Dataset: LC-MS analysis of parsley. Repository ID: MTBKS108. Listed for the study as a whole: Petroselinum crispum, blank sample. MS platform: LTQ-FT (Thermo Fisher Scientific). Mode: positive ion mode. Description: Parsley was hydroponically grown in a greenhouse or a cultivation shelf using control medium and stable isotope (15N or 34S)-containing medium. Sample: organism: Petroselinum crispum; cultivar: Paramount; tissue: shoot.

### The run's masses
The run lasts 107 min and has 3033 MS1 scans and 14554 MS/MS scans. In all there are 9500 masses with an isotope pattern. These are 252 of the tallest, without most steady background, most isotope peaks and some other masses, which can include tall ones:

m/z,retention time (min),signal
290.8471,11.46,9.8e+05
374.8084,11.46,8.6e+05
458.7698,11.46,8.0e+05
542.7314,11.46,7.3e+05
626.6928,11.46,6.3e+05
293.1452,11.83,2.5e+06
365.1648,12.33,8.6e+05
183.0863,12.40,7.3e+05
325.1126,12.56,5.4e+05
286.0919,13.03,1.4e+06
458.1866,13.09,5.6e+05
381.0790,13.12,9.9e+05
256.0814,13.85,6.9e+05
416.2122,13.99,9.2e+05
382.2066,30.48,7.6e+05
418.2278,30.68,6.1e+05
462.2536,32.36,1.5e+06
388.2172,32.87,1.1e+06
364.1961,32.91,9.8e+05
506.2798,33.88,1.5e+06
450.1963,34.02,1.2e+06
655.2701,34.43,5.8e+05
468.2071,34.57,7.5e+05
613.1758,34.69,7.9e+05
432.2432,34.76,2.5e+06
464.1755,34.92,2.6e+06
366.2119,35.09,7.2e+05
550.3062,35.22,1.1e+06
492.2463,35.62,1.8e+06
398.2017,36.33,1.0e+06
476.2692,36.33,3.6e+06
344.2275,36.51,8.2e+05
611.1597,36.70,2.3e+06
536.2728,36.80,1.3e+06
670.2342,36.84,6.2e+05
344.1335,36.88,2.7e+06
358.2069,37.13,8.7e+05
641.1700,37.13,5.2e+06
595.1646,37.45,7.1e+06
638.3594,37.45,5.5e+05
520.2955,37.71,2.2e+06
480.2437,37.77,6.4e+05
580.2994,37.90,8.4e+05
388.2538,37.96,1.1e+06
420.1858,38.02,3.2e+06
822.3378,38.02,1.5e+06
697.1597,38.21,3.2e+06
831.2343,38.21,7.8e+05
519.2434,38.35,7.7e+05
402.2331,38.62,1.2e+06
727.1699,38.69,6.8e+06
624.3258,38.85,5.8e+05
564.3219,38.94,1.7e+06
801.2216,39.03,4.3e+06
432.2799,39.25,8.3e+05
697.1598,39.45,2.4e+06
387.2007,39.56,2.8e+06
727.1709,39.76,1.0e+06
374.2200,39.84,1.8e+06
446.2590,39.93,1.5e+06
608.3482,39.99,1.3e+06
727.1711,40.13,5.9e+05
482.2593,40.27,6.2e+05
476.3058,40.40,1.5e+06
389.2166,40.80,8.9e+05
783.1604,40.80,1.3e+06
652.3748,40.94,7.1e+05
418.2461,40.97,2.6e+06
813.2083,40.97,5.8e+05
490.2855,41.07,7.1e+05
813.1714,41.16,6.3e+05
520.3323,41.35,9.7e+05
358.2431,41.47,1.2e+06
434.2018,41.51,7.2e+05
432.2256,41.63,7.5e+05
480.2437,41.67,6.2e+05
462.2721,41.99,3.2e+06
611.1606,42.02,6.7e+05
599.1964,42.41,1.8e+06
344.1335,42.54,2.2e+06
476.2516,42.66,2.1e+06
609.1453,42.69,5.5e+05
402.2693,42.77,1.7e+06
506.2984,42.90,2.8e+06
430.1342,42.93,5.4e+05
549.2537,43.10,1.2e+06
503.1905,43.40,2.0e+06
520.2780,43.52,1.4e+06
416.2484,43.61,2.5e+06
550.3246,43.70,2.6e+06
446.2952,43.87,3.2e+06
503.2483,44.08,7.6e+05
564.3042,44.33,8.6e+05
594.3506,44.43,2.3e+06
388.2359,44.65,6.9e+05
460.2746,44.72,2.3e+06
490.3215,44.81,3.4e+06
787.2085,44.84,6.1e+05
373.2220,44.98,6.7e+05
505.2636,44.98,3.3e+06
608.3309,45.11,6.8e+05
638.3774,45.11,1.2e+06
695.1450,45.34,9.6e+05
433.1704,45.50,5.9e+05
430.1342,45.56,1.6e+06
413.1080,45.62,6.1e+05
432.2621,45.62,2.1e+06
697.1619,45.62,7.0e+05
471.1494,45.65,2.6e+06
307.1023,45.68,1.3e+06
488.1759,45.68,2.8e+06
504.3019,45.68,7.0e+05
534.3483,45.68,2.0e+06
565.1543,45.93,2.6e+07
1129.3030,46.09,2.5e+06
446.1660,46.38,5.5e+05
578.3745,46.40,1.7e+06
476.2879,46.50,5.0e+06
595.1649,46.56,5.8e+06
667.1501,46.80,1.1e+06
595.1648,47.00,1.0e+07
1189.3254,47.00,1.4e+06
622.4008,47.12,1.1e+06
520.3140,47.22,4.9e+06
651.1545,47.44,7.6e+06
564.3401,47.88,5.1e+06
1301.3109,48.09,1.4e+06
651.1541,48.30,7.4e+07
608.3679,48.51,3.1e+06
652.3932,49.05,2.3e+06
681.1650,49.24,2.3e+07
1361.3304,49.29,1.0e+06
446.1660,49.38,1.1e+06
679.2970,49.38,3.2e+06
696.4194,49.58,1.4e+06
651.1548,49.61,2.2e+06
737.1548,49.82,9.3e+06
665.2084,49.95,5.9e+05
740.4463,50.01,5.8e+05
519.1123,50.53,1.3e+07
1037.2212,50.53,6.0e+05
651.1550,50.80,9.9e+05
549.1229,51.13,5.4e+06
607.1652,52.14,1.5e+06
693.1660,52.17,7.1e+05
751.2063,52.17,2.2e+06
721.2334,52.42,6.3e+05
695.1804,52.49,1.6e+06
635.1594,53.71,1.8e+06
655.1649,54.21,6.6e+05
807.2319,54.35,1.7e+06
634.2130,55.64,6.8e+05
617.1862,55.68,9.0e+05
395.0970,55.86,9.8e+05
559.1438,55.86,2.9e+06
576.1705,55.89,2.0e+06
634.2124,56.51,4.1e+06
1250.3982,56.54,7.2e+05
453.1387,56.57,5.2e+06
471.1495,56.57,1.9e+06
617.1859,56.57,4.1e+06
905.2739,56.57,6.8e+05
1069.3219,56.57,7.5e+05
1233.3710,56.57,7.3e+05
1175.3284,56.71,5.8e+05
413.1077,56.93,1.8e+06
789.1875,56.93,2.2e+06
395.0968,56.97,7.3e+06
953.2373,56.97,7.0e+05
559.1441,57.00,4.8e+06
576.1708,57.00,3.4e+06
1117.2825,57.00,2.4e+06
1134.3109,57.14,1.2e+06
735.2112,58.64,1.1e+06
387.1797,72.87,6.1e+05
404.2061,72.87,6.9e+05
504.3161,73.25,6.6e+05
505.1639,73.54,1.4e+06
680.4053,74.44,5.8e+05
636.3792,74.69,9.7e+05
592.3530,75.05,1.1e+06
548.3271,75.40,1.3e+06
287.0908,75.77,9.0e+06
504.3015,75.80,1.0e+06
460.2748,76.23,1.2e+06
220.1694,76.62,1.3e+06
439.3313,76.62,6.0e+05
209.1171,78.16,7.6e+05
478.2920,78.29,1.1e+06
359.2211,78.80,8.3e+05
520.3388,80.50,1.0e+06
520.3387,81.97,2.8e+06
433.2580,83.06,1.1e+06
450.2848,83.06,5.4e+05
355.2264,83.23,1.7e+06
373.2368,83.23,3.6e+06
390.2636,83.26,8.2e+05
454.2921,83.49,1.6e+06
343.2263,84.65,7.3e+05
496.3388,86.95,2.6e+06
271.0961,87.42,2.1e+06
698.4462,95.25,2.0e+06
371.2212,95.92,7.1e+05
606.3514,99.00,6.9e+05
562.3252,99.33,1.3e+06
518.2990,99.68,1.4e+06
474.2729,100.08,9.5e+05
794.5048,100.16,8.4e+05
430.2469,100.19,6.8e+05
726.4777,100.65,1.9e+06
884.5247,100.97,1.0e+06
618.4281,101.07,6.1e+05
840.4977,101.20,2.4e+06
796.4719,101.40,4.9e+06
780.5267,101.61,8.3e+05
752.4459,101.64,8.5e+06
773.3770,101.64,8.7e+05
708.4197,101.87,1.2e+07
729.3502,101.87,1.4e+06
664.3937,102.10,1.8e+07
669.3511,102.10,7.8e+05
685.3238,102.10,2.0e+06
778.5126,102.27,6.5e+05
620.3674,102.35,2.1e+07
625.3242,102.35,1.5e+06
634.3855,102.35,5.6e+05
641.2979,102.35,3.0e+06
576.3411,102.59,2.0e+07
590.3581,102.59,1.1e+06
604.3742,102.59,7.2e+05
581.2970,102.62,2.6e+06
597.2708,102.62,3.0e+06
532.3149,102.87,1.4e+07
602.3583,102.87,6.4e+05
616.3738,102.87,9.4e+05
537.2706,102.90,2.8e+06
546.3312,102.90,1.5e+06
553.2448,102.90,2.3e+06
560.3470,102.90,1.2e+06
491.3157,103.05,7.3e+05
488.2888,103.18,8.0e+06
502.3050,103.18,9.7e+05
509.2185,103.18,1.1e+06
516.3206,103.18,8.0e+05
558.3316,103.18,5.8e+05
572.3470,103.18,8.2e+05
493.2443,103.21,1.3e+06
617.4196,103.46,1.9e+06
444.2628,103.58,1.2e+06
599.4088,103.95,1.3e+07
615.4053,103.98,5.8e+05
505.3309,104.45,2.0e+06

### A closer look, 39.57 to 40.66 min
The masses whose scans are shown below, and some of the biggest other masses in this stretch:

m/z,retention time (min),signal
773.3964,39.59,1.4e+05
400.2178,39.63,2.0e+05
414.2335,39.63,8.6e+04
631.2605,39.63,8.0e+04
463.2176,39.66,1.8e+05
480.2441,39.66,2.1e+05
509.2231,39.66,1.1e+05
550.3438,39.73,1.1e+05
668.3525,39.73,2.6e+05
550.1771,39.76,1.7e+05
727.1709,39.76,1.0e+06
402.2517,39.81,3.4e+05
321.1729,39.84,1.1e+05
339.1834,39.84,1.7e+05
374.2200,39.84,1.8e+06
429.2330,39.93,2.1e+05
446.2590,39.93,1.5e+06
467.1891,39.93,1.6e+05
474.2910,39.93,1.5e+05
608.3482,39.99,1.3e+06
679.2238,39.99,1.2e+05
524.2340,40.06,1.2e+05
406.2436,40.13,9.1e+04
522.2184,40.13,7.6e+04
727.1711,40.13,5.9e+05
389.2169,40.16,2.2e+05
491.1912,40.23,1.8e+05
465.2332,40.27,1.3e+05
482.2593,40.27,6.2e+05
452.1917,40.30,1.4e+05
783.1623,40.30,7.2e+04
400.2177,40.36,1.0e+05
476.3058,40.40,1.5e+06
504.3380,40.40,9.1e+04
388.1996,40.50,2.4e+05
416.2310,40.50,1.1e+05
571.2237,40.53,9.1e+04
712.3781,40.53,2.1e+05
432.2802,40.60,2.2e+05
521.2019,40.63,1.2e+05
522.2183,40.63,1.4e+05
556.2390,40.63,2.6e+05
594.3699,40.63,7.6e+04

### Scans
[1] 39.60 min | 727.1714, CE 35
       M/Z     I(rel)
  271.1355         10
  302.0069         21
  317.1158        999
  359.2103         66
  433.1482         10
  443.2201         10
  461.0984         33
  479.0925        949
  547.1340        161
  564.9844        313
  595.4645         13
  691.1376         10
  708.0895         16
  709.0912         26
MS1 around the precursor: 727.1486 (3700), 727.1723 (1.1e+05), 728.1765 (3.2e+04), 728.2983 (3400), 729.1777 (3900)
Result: Ion formula probably C31H35O20+. A better scan would help confirm this.

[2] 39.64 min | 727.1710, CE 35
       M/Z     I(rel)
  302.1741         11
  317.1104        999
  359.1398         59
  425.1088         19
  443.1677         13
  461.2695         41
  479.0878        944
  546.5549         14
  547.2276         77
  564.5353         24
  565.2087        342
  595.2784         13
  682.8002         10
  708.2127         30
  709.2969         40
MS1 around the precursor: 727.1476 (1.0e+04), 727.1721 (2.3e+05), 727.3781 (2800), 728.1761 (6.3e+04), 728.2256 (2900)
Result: Ion formula probably C31H35O20+. A better scan would help confirm this.

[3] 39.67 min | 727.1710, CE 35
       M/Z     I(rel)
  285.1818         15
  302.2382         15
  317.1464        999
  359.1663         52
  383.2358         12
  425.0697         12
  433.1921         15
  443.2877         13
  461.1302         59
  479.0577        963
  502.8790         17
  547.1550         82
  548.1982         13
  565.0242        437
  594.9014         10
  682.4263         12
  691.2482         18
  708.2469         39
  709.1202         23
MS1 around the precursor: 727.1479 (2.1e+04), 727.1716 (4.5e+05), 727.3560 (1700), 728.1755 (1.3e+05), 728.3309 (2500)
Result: Ion formula probably C31H35O20+. A better scan would help confirm this. Much of the strong signal is not assigned to this ion.

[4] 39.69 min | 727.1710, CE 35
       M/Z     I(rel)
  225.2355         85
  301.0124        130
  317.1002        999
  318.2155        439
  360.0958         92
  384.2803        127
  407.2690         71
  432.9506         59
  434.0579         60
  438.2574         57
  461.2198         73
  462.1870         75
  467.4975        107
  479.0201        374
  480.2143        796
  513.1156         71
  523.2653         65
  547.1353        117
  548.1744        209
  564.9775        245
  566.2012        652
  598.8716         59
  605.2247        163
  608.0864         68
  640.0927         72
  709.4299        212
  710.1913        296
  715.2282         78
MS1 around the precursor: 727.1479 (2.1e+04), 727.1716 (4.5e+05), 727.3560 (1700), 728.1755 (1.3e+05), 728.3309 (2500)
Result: Ion formula probably C31H35O20+. A better scan would help confirm this.

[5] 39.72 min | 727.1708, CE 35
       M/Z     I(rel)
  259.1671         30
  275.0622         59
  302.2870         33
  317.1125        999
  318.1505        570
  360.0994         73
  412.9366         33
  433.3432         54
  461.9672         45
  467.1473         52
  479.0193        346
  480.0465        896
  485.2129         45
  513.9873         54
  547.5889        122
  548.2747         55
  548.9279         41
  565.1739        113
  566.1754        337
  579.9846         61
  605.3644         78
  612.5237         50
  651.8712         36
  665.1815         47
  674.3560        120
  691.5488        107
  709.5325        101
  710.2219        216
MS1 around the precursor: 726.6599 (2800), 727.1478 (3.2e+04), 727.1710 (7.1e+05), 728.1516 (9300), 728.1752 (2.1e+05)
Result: Ion formula probably C31H35O20+. A better scan would help confirm this. Much of the strong signal is not assigned to this ion.

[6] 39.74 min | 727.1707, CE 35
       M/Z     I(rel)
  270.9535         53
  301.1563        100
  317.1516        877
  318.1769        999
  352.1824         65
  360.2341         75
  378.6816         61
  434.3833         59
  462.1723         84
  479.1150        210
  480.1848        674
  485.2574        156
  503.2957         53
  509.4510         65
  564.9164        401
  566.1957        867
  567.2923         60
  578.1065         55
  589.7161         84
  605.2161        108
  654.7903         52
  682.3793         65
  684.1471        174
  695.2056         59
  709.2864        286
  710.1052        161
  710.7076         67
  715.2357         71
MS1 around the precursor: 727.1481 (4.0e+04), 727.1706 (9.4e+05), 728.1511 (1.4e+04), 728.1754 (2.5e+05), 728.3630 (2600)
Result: Ion formula probably C31H35O20+. A better scan would help confirm this.

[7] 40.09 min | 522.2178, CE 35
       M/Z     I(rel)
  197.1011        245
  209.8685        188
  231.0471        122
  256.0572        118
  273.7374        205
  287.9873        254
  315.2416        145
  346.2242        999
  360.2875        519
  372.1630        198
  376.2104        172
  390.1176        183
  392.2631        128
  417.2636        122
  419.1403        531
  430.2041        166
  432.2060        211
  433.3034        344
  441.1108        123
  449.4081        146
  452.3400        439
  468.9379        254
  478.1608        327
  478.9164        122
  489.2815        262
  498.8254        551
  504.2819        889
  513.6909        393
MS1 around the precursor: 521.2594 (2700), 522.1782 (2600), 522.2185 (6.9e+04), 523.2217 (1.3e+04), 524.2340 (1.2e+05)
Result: Ion formula probably C22H36NO13+. A better scan would help confirm this. Much of the strong signal is not assigned to this ion.

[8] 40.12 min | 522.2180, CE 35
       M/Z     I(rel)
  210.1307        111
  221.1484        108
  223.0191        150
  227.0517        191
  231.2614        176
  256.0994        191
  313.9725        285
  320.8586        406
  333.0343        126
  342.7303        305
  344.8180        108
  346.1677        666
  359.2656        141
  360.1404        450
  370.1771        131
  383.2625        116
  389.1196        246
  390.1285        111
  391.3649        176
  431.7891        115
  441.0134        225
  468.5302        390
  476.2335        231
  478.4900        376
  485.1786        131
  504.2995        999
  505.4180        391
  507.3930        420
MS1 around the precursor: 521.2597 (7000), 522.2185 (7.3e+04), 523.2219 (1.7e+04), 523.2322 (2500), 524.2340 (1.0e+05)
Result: Ion formula probably C22H36NO13+. A better scan would help confirm this. Much of the strong signal is not assigned to this ion.

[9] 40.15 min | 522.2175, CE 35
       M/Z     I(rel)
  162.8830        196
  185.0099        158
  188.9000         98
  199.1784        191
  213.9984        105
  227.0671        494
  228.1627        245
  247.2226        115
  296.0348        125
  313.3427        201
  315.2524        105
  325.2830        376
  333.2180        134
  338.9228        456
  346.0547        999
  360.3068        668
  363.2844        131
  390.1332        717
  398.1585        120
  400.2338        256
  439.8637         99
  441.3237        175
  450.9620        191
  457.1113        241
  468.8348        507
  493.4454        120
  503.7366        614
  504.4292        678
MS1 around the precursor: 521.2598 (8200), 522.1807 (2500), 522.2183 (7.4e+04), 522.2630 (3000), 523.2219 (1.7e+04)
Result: Ion formula probably C22H36NO13+. A better scan would help confirm this. Much of the strong signal is not assigned to this ion.

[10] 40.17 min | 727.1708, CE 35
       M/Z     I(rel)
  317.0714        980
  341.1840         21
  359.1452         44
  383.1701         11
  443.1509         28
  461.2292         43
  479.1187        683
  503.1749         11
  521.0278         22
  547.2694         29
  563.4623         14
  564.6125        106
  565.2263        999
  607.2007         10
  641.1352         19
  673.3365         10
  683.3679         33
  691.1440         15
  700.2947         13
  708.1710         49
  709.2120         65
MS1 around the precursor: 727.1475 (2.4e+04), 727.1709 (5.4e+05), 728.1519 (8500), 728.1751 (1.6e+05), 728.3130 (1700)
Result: Ion formula probably C31H35O20+. A better scan would help confirm this.
Fragment ions: 317.0714: C9H17O12+; 479.1187: C22H23O12+

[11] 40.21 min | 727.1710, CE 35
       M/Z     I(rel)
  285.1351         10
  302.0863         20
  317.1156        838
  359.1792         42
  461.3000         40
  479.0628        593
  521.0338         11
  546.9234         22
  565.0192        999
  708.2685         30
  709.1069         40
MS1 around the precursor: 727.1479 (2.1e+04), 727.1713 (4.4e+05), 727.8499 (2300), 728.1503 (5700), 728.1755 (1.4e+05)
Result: Ion formula probably C31H35O20+. A better scan would help confirm this.

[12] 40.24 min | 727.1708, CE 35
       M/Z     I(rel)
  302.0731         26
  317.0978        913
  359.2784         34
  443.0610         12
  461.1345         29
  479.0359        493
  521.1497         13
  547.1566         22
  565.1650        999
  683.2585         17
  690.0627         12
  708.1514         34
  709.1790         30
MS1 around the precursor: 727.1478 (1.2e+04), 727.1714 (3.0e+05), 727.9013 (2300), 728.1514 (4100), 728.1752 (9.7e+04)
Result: Ion formula probably C31H35O20+. A better scan would help confirm this.

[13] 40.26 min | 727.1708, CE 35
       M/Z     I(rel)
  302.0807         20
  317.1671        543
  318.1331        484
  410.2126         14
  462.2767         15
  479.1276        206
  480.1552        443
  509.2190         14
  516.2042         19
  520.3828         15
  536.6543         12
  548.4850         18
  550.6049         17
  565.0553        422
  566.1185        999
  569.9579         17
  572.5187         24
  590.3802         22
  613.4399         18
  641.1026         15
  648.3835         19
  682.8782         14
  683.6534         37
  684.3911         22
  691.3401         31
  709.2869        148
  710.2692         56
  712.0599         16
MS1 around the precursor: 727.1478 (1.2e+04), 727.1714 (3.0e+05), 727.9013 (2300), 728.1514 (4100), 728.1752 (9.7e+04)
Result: Ion formula probably C31H35O20+. A better scan would help confirm this. Much of the strong signal is not assigned to this ion.

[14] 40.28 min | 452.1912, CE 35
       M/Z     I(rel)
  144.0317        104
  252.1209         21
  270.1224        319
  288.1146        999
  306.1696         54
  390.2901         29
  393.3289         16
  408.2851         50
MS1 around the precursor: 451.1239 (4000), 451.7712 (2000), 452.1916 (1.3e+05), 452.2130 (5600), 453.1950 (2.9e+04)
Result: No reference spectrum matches. No formula scored well.

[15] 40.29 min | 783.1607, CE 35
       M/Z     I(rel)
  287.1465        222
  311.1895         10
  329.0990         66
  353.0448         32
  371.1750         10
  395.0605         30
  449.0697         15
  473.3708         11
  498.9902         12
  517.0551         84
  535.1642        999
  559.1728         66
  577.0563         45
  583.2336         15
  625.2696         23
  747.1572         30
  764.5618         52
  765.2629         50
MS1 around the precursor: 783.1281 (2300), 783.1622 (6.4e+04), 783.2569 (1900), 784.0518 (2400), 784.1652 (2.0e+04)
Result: Ion formula probably C33H35O22+. A better scan would help confirm this.

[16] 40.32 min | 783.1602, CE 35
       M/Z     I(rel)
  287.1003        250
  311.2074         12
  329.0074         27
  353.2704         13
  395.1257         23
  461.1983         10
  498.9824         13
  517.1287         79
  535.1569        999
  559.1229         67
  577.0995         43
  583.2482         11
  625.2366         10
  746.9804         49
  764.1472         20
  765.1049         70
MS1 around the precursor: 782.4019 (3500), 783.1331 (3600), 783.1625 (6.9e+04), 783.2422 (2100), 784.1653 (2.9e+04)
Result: Ion formula probably C33H35O22+. A better scan would help confirm this.

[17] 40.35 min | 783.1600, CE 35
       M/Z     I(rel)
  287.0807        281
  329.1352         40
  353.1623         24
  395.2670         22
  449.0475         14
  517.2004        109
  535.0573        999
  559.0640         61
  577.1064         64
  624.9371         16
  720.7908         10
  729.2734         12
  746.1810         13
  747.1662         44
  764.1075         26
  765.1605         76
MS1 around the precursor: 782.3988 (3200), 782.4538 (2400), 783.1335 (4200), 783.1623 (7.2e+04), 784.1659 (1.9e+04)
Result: Ion C33H35O22+, likely [M+H]+ of C33H34O22; structure open. A better scan would help confirm this.
Fragment ions: 535.0573: C19H19O18+
Structure candidates, most likely first: O=C(O)CC(=O)OCC1OC(Oc2cc(O)c3c(=O)cc(-c4ccc(O)c(OC5OC(COC(=O)CC(=O)O)C(O)C(O)C5O)c4)oc3c2)C(O)C(O)C1O as [M+H]+ (in silico) 6%; O=C(O)CC(=O)OCC1OC(Oc2cc3c(OC4OC(COC(=O)CC(=O)O)C(O)C(O)C4O)cc(O)cc3[o+]c2-c2ccc(O)c(O)c2)C(O)C(O)C1O as [M]+ 5%; not listed 89%

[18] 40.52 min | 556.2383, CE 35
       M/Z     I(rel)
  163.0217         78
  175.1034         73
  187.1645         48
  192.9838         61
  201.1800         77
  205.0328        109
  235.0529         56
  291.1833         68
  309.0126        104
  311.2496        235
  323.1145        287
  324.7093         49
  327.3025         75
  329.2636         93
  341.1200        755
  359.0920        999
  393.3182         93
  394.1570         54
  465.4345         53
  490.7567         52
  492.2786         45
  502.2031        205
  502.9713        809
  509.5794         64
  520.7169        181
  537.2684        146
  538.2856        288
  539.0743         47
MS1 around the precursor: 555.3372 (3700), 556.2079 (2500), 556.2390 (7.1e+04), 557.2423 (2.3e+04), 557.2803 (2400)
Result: Ion formula probably C26H38NO12+. A better scan would help confirm this. Much of the strong signal is not assigned to this ion.

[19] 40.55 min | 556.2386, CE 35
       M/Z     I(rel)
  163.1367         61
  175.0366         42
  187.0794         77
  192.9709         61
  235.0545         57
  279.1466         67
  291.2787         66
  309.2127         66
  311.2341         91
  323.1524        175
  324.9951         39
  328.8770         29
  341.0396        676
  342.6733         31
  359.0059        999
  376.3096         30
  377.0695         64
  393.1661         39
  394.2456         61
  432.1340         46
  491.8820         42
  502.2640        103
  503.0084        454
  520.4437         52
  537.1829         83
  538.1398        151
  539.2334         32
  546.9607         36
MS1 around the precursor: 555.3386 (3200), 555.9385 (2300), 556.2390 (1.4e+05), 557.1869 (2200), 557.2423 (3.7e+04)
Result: Ion formula probably C26H38NO12+. A better scan would help confirm this. Much of the strong signal is not assigned to this ion.

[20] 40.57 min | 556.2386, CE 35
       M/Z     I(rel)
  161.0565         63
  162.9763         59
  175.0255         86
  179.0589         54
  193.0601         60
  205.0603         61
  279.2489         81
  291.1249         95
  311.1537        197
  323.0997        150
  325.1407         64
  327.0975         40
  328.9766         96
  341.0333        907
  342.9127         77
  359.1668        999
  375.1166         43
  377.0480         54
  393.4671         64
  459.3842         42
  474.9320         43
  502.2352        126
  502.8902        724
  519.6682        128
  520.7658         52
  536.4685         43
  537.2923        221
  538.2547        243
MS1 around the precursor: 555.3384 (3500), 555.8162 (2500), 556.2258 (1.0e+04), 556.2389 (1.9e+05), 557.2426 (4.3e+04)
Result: Ion formula probably C26H38NO12+. A better scan would help confirm this. Much of the strong signal is not assigned to this ion.

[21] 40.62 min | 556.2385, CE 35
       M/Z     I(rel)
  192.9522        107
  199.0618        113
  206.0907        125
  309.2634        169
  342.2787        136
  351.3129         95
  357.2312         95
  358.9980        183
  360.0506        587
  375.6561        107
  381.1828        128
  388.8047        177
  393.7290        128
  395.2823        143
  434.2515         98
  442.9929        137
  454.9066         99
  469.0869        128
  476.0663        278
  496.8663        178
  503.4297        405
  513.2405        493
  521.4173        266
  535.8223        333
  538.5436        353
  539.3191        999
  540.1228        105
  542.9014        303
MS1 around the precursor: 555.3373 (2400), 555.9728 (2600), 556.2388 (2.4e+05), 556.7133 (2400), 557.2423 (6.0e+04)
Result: Ion formula probably C26H38NO12+. A better scan would help confirm this. Much of the strong signal is not assigned to this ion.

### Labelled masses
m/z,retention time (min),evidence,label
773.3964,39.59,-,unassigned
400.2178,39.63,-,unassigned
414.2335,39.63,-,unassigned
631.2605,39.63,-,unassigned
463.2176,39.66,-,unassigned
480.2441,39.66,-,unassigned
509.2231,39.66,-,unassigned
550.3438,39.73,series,"probably an ethoxylated polymer, one of a series with steps of C2H4O"
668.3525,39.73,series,"probably an ethoxylated polymer, one of a series with steps of C2H4O"
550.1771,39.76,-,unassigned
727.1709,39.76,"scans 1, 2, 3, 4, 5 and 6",tentatively C31H35O20+
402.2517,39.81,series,"probably an ethoxylated polymer, one of a series with steps of C2H4O"
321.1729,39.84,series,"probably an ethoxylated polymer, one of a series with steps of C2H4O"
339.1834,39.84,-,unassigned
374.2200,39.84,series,"probably an ethoxylated polymer, one of a series with steps of C2H4O"
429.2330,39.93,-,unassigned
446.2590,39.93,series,"probably an ethoxylated polymer, one of a series with steps of C2H4O"
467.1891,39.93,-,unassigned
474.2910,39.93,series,"probably an ethoxylated polymer, one of a series with steps of C2H4O"
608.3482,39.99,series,"probably an ethoxylated polymer, one of a series with steps of C2H4O"
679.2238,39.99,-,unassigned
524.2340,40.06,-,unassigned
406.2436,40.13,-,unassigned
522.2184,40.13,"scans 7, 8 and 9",tentatively C22H36NO13+ (the spectrum may be mixed)
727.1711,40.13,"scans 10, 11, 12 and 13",tentatively C31H35O20+
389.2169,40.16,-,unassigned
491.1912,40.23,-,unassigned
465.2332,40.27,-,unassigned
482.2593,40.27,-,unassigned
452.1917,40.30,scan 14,unassigned
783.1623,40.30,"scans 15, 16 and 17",probably C33H34O22 [M+H]+
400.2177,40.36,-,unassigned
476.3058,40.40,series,"probably an ethoxylated polymer, one of a series with steps of C2H4O"
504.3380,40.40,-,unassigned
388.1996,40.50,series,"probably an ethoxylated polymer, one of a series with steps of C2H4O"
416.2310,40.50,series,"probably an ethoxylated polymer, one of a series with steps of C2H4O"
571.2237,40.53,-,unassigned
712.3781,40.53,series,"probably an ethoxylated polymer, one of a series with steps of C2H4O"
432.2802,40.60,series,"probably an ethoxylated polymer, one of a series with steps of C2H4O"
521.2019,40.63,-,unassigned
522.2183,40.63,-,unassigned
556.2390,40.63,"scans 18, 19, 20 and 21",tentatively C26H38NO12+ (the spectrum may be mixed)
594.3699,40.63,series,"probably an ethoxylated polymer, one of a series with steps of C2H4O"